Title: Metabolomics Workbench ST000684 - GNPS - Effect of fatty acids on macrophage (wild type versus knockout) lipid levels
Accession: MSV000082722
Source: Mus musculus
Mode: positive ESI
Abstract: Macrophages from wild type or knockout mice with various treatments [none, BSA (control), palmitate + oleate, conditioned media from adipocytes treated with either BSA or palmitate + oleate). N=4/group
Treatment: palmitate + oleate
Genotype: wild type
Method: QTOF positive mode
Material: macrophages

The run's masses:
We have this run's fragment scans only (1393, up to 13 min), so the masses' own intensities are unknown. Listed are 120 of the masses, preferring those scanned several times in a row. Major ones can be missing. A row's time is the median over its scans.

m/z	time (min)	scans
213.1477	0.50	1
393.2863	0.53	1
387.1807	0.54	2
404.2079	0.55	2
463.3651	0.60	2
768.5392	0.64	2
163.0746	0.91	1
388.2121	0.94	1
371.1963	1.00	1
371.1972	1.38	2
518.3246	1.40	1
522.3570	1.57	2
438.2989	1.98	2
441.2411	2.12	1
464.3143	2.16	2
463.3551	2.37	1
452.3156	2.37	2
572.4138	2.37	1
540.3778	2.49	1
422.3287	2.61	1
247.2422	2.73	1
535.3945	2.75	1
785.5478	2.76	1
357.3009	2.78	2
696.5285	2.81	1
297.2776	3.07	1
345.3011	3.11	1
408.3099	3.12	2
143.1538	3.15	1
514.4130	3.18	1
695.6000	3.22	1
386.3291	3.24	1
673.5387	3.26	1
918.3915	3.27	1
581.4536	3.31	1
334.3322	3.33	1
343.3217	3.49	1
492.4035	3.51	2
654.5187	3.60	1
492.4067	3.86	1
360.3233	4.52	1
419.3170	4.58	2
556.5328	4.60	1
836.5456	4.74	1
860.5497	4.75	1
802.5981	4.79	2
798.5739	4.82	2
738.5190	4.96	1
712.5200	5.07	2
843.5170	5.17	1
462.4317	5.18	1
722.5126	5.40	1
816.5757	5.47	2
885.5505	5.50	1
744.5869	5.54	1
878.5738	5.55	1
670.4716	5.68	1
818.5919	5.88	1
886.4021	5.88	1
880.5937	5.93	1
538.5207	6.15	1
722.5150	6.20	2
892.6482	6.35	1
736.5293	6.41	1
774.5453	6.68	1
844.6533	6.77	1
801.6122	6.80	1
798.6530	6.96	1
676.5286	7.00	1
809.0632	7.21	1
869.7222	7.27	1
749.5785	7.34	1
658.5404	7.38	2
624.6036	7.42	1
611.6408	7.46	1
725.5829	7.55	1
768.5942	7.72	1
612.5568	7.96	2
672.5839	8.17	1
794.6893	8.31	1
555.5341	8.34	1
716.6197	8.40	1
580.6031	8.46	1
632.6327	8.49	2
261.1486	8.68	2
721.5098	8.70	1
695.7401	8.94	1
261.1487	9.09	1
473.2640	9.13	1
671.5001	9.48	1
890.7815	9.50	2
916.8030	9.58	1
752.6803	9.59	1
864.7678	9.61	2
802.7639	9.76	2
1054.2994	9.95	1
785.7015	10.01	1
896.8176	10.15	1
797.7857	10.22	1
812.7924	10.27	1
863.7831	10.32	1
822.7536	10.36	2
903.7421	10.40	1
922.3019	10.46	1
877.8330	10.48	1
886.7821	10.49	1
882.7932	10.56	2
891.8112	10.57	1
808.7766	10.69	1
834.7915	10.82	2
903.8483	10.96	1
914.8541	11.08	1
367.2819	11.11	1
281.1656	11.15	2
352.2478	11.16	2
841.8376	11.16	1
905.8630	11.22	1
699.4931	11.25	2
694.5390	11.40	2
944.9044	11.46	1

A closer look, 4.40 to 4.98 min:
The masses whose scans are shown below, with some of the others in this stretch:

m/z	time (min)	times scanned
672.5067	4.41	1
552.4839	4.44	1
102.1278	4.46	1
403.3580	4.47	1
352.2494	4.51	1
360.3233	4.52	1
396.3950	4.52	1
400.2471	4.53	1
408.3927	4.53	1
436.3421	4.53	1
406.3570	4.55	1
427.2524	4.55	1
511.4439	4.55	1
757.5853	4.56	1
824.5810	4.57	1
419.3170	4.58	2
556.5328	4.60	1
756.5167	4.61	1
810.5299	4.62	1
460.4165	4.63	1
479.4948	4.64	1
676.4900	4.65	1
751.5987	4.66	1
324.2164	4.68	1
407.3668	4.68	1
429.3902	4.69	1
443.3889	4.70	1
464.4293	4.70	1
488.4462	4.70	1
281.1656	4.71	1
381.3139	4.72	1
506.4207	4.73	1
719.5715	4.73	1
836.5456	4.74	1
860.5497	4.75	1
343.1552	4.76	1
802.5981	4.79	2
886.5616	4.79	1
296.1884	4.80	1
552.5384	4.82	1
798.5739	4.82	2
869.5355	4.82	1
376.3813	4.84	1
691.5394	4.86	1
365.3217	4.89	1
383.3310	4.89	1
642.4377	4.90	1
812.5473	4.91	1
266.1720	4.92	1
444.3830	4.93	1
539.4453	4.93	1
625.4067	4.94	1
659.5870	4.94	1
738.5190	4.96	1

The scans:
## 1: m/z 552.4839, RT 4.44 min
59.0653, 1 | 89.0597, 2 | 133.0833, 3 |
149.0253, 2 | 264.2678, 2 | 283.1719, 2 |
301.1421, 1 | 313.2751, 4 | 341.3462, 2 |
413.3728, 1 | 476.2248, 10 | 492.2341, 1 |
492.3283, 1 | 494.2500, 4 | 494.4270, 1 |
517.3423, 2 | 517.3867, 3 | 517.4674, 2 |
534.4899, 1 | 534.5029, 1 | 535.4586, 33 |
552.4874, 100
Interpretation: Likely formula C30H62O7 ([M+NH4]+, ion C30H66NO7+). A better scan would help confirm this.
Assigned peaks:
- m/z 264.2678 C18H34N+
- m/z 535.4586 C30H63O7+ (loss of NH3)
- m/z 552.4874 precursor
Ranked candidates for C30H62O7 [M+NH4]+:
- 44% CCCCCCCCCCCCCCCCCCOCCOCCOCCOCCOCCOCCO
- 56% not listed

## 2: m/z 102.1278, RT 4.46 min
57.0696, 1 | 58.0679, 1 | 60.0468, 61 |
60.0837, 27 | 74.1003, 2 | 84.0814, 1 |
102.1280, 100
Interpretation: Tentative composition C6H16N+.

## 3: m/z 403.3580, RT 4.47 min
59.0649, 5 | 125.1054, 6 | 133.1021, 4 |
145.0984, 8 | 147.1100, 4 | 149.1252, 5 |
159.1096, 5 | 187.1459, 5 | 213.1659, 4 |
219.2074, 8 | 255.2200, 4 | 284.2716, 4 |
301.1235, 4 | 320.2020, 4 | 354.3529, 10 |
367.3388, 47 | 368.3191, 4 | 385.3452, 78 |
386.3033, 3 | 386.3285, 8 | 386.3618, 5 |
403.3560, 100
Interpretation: Likely formula C27H46O2 ([M+H]+, ion C27H47O2+). Likely class: Steroids and steroid derivatives. A better scan would help confirm this.
Assigned peaks:
- m/z 133.1021 C10H13+
- m/z 385.3452 C27H45O+ (loss of H2O)
- m/z 403.3560 precursor
Ranked candidates:
- 12% Cholestane-3,5,6-triol, CC(C)CCCC(C)C1CCC2C3CC(O)C4(O)CC(O)CCC4(C)C3CCC12C as [M+H-H2O]+
- 10% CC(C)CCCC(C)C1C(O)CC2C3CC4OC45CCCCC5(C)C3CCC21C as [M+H]+
- 8% 20S-Hydroxycholesterol, CC(C)CCCC(C)(O)C1CCC2C3CC=C4CC(O)CCC4(C)C3CCC21C as [M+H]+
- 7% CC(C)CCCC(C)C1CCC2C3CC4OC45CC(O)CCC5(C)C3CCC12C as [M+H]+
- 63% not listed

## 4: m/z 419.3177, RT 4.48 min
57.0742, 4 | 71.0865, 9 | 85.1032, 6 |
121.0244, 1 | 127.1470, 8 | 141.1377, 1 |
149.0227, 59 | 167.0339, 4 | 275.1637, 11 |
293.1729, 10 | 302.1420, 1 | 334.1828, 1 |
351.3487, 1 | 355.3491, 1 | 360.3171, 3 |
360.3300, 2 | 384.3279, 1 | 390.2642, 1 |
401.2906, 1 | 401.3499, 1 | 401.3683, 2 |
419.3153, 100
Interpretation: Tentative composition C26H43O4+. Another ion of the same compound would help confirm this.
Assigned peaks:
- m/z 71.0865 C5H11+
- m/z 149.0227 C8H5O3+
- m/z 167.0339 C8H7O4+
- m/z 275.1637 C17H23O3+
- m/z 293.1729 C17H25O4+
- m/z 419.3153 precursor

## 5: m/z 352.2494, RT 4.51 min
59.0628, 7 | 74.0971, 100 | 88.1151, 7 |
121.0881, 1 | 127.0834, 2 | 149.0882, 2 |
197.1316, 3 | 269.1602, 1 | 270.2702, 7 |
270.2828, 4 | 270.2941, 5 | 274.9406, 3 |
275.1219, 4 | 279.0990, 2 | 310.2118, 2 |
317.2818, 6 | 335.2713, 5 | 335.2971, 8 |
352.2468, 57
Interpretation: Ion formula C20H34NO4+; adduct and structure open. A better scan would help confirm this.
Assigned peaks:
- m/z 74.0971 C4H12N+
- m/z 352.2468 precursor

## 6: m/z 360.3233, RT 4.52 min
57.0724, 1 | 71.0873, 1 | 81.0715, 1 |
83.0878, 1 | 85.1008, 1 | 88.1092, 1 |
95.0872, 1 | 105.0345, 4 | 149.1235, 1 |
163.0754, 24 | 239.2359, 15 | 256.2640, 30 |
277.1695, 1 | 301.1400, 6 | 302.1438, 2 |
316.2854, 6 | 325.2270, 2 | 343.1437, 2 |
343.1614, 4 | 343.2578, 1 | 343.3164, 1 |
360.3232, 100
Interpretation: Lipid FA 22:1 amide (C22H43NO, [M+Na]+); chains and positions are not fixed. Another ion of the same compound would help confirm this.
Assigned peaks:
- m/z 239.2359 C16H31O+
- m/z 256.2640 C16H34NO+
- m/z 360.3232 precursor

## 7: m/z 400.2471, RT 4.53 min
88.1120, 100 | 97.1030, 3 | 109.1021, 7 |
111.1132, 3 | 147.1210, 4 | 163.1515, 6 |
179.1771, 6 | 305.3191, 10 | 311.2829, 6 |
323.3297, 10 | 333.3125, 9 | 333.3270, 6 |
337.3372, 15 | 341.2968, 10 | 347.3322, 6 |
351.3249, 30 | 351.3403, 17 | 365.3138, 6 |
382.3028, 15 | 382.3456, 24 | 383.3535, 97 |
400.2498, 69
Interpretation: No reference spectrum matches. Formula: undetermined. Low-mass fragments fit 109.1021 C8H13+, 88.1120 C5H14N+.

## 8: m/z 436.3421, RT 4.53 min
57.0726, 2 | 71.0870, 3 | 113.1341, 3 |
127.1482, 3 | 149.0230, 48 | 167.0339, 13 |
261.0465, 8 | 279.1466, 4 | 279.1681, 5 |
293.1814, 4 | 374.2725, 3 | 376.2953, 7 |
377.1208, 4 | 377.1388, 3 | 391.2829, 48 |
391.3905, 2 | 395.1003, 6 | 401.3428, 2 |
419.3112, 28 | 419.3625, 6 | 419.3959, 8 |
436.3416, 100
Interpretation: Likely formula C26H42O4 ([M+NH4]+, ion C26H46NO4+). Likely class: Benzene and substituted derivatives. A better scan would help confirm this.
Assigned peaks:
- m/z 127.1482 C9H19+
- m/z 149.0230 C8H5O3+
- m/z 167.0339 C8H7O4+
- m/z 376.2953 C24H40O3+•
- m/z 391.2829 C24H39O4+ (loss of C2H7N)
- m/z 436.3416 precursor

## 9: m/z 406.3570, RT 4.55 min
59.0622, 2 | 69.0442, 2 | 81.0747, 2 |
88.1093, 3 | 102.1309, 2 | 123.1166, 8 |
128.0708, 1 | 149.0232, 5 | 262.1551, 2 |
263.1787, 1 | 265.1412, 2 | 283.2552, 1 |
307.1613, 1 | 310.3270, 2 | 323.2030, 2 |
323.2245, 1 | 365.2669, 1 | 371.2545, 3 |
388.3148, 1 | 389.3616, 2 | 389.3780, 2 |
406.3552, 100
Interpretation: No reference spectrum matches. Formula: undetermined. Low-mass fragments fit 123.1166 C9H15+, 69.0442 C3H5N2+.

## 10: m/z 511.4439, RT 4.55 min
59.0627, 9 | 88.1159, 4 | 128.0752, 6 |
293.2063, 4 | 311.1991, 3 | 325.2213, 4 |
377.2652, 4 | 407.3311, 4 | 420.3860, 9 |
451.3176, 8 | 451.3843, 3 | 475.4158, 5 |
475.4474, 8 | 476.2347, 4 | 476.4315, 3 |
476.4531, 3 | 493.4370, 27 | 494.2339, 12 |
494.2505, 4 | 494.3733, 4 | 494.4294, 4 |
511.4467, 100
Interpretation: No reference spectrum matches. Formula: undetermined.

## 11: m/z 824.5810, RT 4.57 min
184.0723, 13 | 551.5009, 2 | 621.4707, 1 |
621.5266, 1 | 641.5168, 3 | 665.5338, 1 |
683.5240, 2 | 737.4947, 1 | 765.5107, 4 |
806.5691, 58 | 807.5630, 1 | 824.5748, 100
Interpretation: Tentative composition C46H83NO9P+.
Assigned peaks:
- m/z 184.0723 C5H15NO4P+
- m/z 765.5107 C43H74O9P+ (loss of C3H9N)
- m/z 806.5691 C46H81NO8P+ (loss of H2O)
- m/z 824.5748 precursor

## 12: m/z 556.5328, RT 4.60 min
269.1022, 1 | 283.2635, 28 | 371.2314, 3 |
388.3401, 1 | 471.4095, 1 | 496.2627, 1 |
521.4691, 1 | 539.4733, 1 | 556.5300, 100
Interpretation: Tentative composition C34H70NO4+. A better scan would help confirm this.
Assigned peaks:
- m/z 283.2635 C18H35O2+
- m/z 556.5300 precursor

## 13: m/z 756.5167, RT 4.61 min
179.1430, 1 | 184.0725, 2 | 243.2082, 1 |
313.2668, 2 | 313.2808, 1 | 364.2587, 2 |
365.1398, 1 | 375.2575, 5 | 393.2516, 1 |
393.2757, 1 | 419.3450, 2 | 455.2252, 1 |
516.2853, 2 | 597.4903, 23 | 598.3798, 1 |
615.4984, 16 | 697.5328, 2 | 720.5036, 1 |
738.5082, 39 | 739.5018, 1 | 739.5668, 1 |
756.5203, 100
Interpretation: A weak lead: PE 36:4;O, C41H74NO9P, [M+H]+.
Assigned peaks:
- m/z 184.0725 C5H15NO4P+
- m/z 364.2587 C18H39NO4P+
- m/z 375.2575 C26H33NO+•
- m/z 597.4903 C39H65O4+
- m/z 615.4984 C39H67O5+
- m/z 738.5082 C41H73NO8P+ (loss of H2O)
- m/z 756.5203 precursor

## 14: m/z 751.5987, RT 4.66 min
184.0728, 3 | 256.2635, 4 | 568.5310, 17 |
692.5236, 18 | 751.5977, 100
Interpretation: A weak lead: SM 35:0;O4, C40H83N2O8P, [M+H]+.
Assigned peaks:
- m/z 184.0728 C5H15NO4P+
- m/z 256.2635 C16H34NO+
- m/z 568.5310 C35H70NO4+
- m/z 692.5236 C37H75NO8P+ (loss of C3H9N)
- m/z 751.5977 precursor

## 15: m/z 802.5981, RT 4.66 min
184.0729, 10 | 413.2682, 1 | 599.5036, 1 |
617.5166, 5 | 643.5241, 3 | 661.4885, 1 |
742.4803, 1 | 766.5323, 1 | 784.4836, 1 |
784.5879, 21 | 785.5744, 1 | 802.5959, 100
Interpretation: Tentative composition C44H85NO9P+.
Assigned peaks:
- m/z 184.0729 C5H15NO4P+
- m/z 643.5241 C41H72O3P+
- m/z 784.5879 C44H83NO8P+ (loss of H2O)
- m/z 802.5959 precursor

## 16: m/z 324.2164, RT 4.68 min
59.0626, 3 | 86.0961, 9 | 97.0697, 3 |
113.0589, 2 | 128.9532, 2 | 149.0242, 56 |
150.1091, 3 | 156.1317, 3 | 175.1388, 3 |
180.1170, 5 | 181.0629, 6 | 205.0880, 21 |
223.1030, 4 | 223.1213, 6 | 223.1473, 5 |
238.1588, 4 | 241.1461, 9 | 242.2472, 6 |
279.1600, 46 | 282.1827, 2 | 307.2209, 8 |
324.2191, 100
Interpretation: Tentative composition C18H30NO4+. A better scan would help confirm this.
Assigned peaks:
- m/z 86.0961 C5H12N+
- m/z 149.0242 C8H5O3+
- m/z 223.1213 C12H17NO3+•
- m/z 223.1473 C17H19+
- m/z 238.1588 C17H20N+
- m/z 241.1461 C16H19NO+•
- m/z 279.1600 C16H23O4+ (loss of C2H7N)
- m/z 324.2191 precursor
Ranked candidates for C18H26O4 [M+NH4]+:
- 7% Dipentyl phthalate, CCCCCOC(=O)c1ccccc1C(=O)OCCCCC
- 4% 1-O-butyl 4-O-hexyl benzene-1,4-dicarboxylate, CCCCCCOC(=O)c1ccc(C(=O)OCCCC)cc1
- 89% not listed

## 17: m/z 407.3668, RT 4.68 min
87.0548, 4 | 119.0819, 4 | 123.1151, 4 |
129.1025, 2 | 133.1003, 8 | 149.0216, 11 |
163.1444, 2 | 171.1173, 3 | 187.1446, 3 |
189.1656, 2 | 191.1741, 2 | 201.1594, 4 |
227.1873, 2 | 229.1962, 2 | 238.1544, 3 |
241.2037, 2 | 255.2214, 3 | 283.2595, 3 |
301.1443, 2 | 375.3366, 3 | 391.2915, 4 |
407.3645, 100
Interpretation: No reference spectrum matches. Formula: undetermined. Low-mass fragments fit 171.1173 C13H15+, 87.0548 C3H7N2O+.

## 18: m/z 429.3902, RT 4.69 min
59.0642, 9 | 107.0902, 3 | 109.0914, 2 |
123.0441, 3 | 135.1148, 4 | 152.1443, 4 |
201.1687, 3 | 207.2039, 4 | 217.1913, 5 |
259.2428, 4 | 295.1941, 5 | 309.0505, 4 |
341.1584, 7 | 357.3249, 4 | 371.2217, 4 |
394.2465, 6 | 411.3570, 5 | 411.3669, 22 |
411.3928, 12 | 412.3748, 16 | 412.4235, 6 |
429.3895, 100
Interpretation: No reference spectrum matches. Formula: undetermined. Low-mass fragments fit 152.1443 C10H18N+.

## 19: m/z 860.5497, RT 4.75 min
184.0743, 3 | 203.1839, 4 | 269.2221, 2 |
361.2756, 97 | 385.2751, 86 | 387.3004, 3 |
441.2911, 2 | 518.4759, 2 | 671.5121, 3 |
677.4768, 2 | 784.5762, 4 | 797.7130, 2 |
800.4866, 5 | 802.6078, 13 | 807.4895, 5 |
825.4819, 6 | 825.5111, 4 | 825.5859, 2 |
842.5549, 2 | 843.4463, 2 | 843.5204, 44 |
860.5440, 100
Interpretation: Tentative composition C48H79NO10P+.
Assigned peaks:
- m/z 361.2756 C23H37O3+
- m/z 385.2751 C25H37O3+
- m/z 800.4866 C45H71NO9P+ (loss of C3H8O)
- m/z 825.5111 C48H74O9P+ (loss of H2O + NH3)
- m/z 843.5204 C48H76O10P+ (loss of NH3)
- m/z 860.5440 precursor

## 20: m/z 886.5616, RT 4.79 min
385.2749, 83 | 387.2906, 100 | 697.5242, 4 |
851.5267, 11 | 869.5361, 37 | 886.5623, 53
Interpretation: Likely formula C50H77O10P ([M+NH4]+, ion C50H81NO10P+). Likely class: Glycerophospholipids.
Assigned peaks:
- m/z 385.2749 C25H37O3+
- m/z 387.2906 C25H39O3+
- m/z 851.5267 C50H76O9P+ (loss of H2O + NH3)
- m/z 869.5361 C50H78O10P+ (loss of NH3)
- m/z 886.5623 precursor

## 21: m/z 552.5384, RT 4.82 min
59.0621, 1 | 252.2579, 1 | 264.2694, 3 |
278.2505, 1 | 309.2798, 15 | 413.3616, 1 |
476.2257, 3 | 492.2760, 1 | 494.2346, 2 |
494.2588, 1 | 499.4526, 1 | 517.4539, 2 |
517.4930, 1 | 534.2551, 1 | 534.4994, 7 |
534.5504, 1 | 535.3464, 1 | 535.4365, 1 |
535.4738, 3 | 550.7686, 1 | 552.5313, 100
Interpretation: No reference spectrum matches. Tentative formulas, best first: C35H70NO3+, score 0.19.

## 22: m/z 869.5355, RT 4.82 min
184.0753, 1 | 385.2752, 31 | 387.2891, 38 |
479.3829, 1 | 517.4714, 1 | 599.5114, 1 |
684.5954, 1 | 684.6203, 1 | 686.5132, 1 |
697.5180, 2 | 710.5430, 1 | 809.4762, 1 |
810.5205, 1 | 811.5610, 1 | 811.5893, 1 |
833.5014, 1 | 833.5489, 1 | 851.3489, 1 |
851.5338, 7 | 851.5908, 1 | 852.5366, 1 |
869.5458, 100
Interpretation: Appears at about the same time as scan 20, and together they fit one molecule, C50H77O10P, as [M+NH4]+ there and [M+H]+ here. The ion is then C50H78O10P+.
Assigned peaks:
- m/z 385.2752 C25H37O3+
- m/z 387.2891 C25H39O3+

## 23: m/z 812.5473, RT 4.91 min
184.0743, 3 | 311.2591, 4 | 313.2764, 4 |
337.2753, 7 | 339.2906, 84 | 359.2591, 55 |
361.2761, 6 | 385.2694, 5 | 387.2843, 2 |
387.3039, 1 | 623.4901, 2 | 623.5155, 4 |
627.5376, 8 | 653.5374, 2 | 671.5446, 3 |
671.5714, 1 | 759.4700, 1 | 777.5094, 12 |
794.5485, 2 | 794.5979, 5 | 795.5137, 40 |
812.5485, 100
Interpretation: Tentative composition C44H79NO10P+.
Assigned peaks:
- m/z 311.2591 C19H35O3+
- m/z 337.2753 C21H37O3+
- m/z 339.2906 C21H39O3+
- m/z 359.2591 C23H35O3+
- m/z 385.2694 C18H42O6P+
- m/z 623.5155 C38H72O4P+
- m/z 627.5376 C41H71O4+
- m/z 777.5094 C44H74O9P+ (loss of H2O + NH3)
- m/z 795.5137 C44H76O10P+ (loss of NH3)
- m/z 812.5485 precursor

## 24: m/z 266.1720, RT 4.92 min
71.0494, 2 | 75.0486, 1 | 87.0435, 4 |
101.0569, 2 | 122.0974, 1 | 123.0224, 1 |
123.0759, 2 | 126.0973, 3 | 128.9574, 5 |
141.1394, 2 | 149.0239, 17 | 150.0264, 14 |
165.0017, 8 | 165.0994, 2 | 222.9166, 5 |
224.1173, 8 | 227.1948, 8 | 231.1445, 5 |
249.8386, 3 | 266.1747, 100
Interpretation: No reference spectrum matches. Formula: undetermined. Low-mass fragments fit 87.0435 C4H7O2+.

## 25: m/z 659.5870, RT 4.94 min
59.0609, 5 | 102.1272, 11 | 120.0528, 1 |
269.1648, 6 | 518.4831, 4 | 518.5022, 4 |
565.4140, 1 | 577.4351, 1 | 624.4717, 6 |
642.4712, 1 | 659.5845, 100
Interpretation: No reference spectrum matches. Formula: undetermined. Low-mass fragments fit 102.1272 C6H16N+, 59.0609 C2H7N2+.

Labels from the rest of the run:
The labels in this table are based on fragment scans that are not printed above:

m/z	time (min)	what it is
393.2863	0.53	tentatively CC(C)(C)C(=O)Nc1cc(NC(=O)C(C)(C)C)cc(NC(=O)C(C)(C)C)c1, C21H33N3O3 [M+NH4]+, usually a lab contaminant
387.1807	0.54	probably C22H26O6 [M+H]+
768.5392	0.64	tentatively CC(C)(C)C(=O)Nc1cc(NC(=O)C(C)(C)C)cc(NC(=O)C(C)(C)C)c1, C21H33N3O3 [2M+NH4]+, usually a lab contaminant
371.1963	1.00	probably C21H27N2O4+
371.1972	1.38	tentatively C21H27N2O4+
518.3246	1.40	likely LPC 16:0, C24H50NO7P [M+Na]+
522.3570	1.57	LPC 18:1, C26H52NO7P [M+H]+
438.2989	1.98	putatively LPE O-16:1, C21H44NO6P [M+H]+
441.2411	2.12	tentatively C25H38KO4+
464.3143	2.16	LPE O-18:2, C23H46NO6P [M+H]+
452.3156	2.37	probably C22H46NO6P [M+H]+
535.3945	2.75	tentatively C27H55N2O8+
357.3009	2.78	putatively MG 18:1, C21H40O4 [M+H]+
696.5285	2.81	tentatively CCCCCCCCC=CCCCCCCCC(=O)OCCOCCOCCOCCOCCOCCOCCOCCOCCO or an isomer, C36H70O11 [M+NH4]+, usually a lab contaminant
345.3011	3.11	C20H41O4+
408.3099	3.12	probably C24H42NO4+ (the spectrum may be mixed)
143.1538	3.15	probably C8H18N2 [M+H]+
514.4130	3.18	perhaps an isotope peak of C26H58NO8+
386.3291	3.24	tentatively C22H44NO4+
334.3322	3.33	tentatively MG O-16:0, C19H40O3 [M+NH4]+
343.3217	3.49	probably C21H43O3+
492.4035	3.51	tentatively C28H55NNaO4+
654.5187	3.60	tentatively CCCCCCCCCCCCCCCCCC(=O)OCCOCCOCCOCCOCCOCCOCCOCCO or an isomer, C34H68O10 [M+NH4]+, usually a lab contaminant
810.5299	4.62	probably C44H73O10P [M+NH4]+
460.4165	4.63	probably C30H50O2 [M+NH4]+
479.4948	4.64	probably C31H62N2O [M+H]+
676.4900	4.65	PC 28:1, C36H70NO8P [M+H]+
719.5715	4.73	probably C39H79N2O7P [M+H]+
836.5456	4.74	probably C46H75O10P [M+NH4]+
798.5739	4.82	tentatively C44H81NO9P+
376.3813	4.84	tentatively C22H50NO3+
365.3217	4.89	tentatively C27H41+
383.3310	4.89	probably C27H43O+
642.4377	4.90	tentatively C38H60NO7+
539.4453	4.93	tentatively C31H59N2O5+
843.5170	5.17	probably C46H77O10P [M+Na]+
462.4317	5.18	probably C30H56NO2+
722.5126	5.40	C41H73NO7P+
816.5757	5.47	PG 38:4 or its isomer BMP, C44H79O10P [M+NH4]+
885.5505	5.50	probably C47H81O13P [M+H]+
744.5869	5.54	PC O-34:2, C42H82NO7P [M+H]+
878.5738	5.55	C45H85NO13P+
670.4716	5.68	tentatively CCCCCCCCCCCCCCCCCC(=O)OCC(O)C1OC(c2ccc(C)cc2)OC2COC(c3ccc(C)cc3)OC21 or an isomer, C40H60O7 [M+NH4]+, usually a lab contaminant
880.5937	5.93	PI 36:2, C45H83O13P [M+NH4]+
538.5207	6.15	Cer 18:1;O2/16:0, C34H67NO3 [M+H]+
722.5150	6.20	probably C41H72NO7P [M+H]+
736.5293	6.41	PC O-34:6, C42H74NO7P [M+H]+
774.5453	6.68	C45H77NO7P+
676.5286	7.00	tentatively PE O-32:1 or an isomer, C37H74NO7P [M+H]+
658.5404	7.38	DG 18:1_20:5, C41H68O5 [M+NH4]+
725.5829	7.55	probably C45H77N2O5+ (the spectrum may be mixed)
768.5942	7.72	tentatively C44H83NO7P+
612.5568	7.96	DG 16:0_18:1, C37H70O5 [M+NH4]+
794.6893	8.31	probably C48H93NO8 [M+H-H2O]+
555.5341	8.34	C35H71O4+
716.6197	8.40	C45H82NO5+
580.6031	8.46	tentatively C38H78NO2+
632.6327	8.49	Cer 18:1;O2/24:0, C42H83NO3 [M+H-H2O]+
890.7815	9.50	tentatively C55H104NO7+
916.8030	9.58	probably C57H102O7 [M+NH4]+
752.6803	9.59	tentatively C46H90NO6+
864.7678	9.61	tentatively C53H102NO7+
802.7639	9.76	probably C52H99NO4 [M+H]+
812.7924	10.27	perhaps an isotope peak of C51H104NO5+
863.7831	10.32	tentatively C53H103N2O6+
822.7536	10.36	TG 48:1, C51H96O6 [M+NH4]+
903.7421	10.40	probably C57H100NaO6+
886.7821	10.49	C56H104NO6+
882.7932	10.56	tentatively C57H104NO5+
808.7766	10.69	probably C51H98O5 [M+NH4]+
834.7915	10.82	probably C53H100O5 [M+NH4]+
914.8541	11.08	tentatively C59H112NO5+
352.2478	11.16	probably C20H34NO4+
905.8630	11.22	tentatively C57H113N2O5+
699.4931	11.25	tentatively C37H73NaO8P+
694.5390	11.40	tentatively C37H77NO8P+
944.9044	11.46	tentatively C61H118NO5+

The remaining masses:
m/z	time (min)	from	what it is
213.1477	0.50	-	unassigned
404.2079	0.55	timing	probably [M+NH4]+ of the molecule that gives 387.1807 (C22H26O6)
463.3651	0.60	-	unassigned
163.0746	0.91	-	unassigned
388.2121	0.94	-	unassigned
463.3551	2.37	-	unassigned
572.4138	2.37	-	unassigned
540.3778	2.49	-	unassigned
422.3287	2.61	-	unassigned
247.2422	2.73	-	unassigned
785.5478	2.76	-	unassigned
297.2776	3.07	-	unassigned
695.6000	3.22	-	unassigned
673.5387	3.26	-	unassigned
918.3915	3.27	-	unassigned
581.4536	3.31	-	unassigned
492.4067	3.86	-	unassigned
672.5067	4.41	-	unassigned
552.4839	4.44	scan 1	probably C30H62O7 [M+NH4]+
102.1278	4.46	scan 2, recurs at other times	tentatively C6H16N+ (perhaps background, or a peak's tail)
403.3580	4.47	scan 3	probably C27H46O2 [M+H]+
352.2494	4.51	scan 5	probably C20H34NO4+
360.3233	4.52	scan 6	likely FA 22:1 amide, C22H43NO [M+Na]+, usually a lab contaminant
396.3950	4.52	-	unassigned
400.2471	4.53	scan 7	unassigned
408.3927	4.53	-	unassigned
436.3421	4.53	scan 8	probably C26H42O4 [M+NH4]+
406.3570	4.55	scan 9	unassigned
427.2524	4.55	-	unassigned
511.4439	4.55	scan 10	unassigned
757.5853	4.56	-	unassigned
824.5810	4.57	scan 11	tentatively C46H83NO9P+
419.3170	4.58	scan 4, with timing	probably [M+H]+ of the molecule that gives 436.3421 (C26H42O4)
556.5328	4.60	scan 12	tentatively C34H70NO4+
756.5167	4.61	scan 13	tentatively PE 36:4;O, C41H74NO9P [M+H]+
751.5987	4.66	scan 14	tentatively SM 35:0;O4, C40H83N2O8P [M+H]+
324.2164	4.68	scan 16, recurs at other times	tentatively C18H30NO4+ (perhaps background, or a peak's tail)
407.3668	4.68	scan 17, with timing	probably [M+H-2H2O]+ of the molecule that gives 460.4165 (C30H50O2)
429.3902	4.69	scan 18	unassigned
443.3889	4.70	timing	probably [M+H]+ of the molecule that gives 460.4165 (C30H50O2)
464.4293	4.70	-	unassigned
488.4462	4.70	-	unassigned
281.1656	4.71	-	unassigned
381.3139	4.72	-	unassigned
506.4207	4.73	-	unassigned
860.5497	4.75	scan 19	tentatively C48H79NO10P+
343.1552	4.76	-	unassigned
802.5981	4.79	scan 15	tentatively C44H85NO9P+
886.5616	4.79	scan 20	probably C50H77O10P [M+NH4]+
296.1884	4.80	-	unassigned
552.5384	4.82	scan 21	unassigned
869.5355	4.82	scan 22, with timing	probably [M+H]+ of the molecule that gives 886.5616 (C50H77O10P)
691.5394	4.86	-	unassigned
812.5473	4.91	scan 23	tentatively C44H79NO10P+
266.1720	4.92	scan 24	unassigned
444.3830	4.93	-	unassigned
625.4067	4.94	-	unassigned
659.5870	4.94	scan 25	unassigned
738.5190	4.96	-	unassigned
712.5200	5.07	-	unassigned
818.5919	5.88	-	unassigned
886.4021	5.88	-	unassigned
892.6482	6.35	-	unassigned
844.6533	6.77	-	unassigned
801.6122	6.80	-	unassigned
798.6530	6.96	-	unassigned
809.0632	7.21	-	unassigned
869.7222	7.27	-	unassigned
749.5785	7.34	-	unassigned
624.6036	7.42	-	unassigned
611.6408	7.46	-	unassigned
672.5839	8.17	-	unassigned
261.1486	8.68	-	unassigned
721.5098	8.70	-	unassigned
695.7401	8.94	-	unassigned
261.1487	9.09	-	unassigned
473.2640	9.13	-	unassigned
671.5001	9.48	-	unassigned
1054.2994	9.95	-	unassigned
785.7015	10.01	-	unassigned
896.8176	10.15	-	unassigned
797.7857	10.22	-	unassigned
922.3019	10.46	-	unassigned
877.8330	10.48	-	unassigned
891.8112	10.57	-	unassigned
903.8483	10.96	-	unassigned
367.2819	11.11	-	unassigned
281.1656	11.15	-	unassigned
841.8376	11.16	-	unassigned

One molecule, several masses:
- At 0.54 min, 2 masses probably come from one molecule, C22H26O6: 387.1807 [M+H]+ and 404.2079 [M+NH4]+.
- At 4.53 min, 2 masses probably come from one molecule, C26H42O4: 436.3421 [M+NH4]+ and 419.3170 [M+H]+.
- At 4.63 min, 3 masses probably come from one molecule, C30H50O2: 460.4165 [M+NH4]+, 443.3889 [M+H]+ and 407.3668 [M+H-2H2O]+.
- At 4.79 min, 2 masses probably come from one molecule, C50H77O10P: 886.5616 [M+NH4]+ and 869.5355 [M+H]+.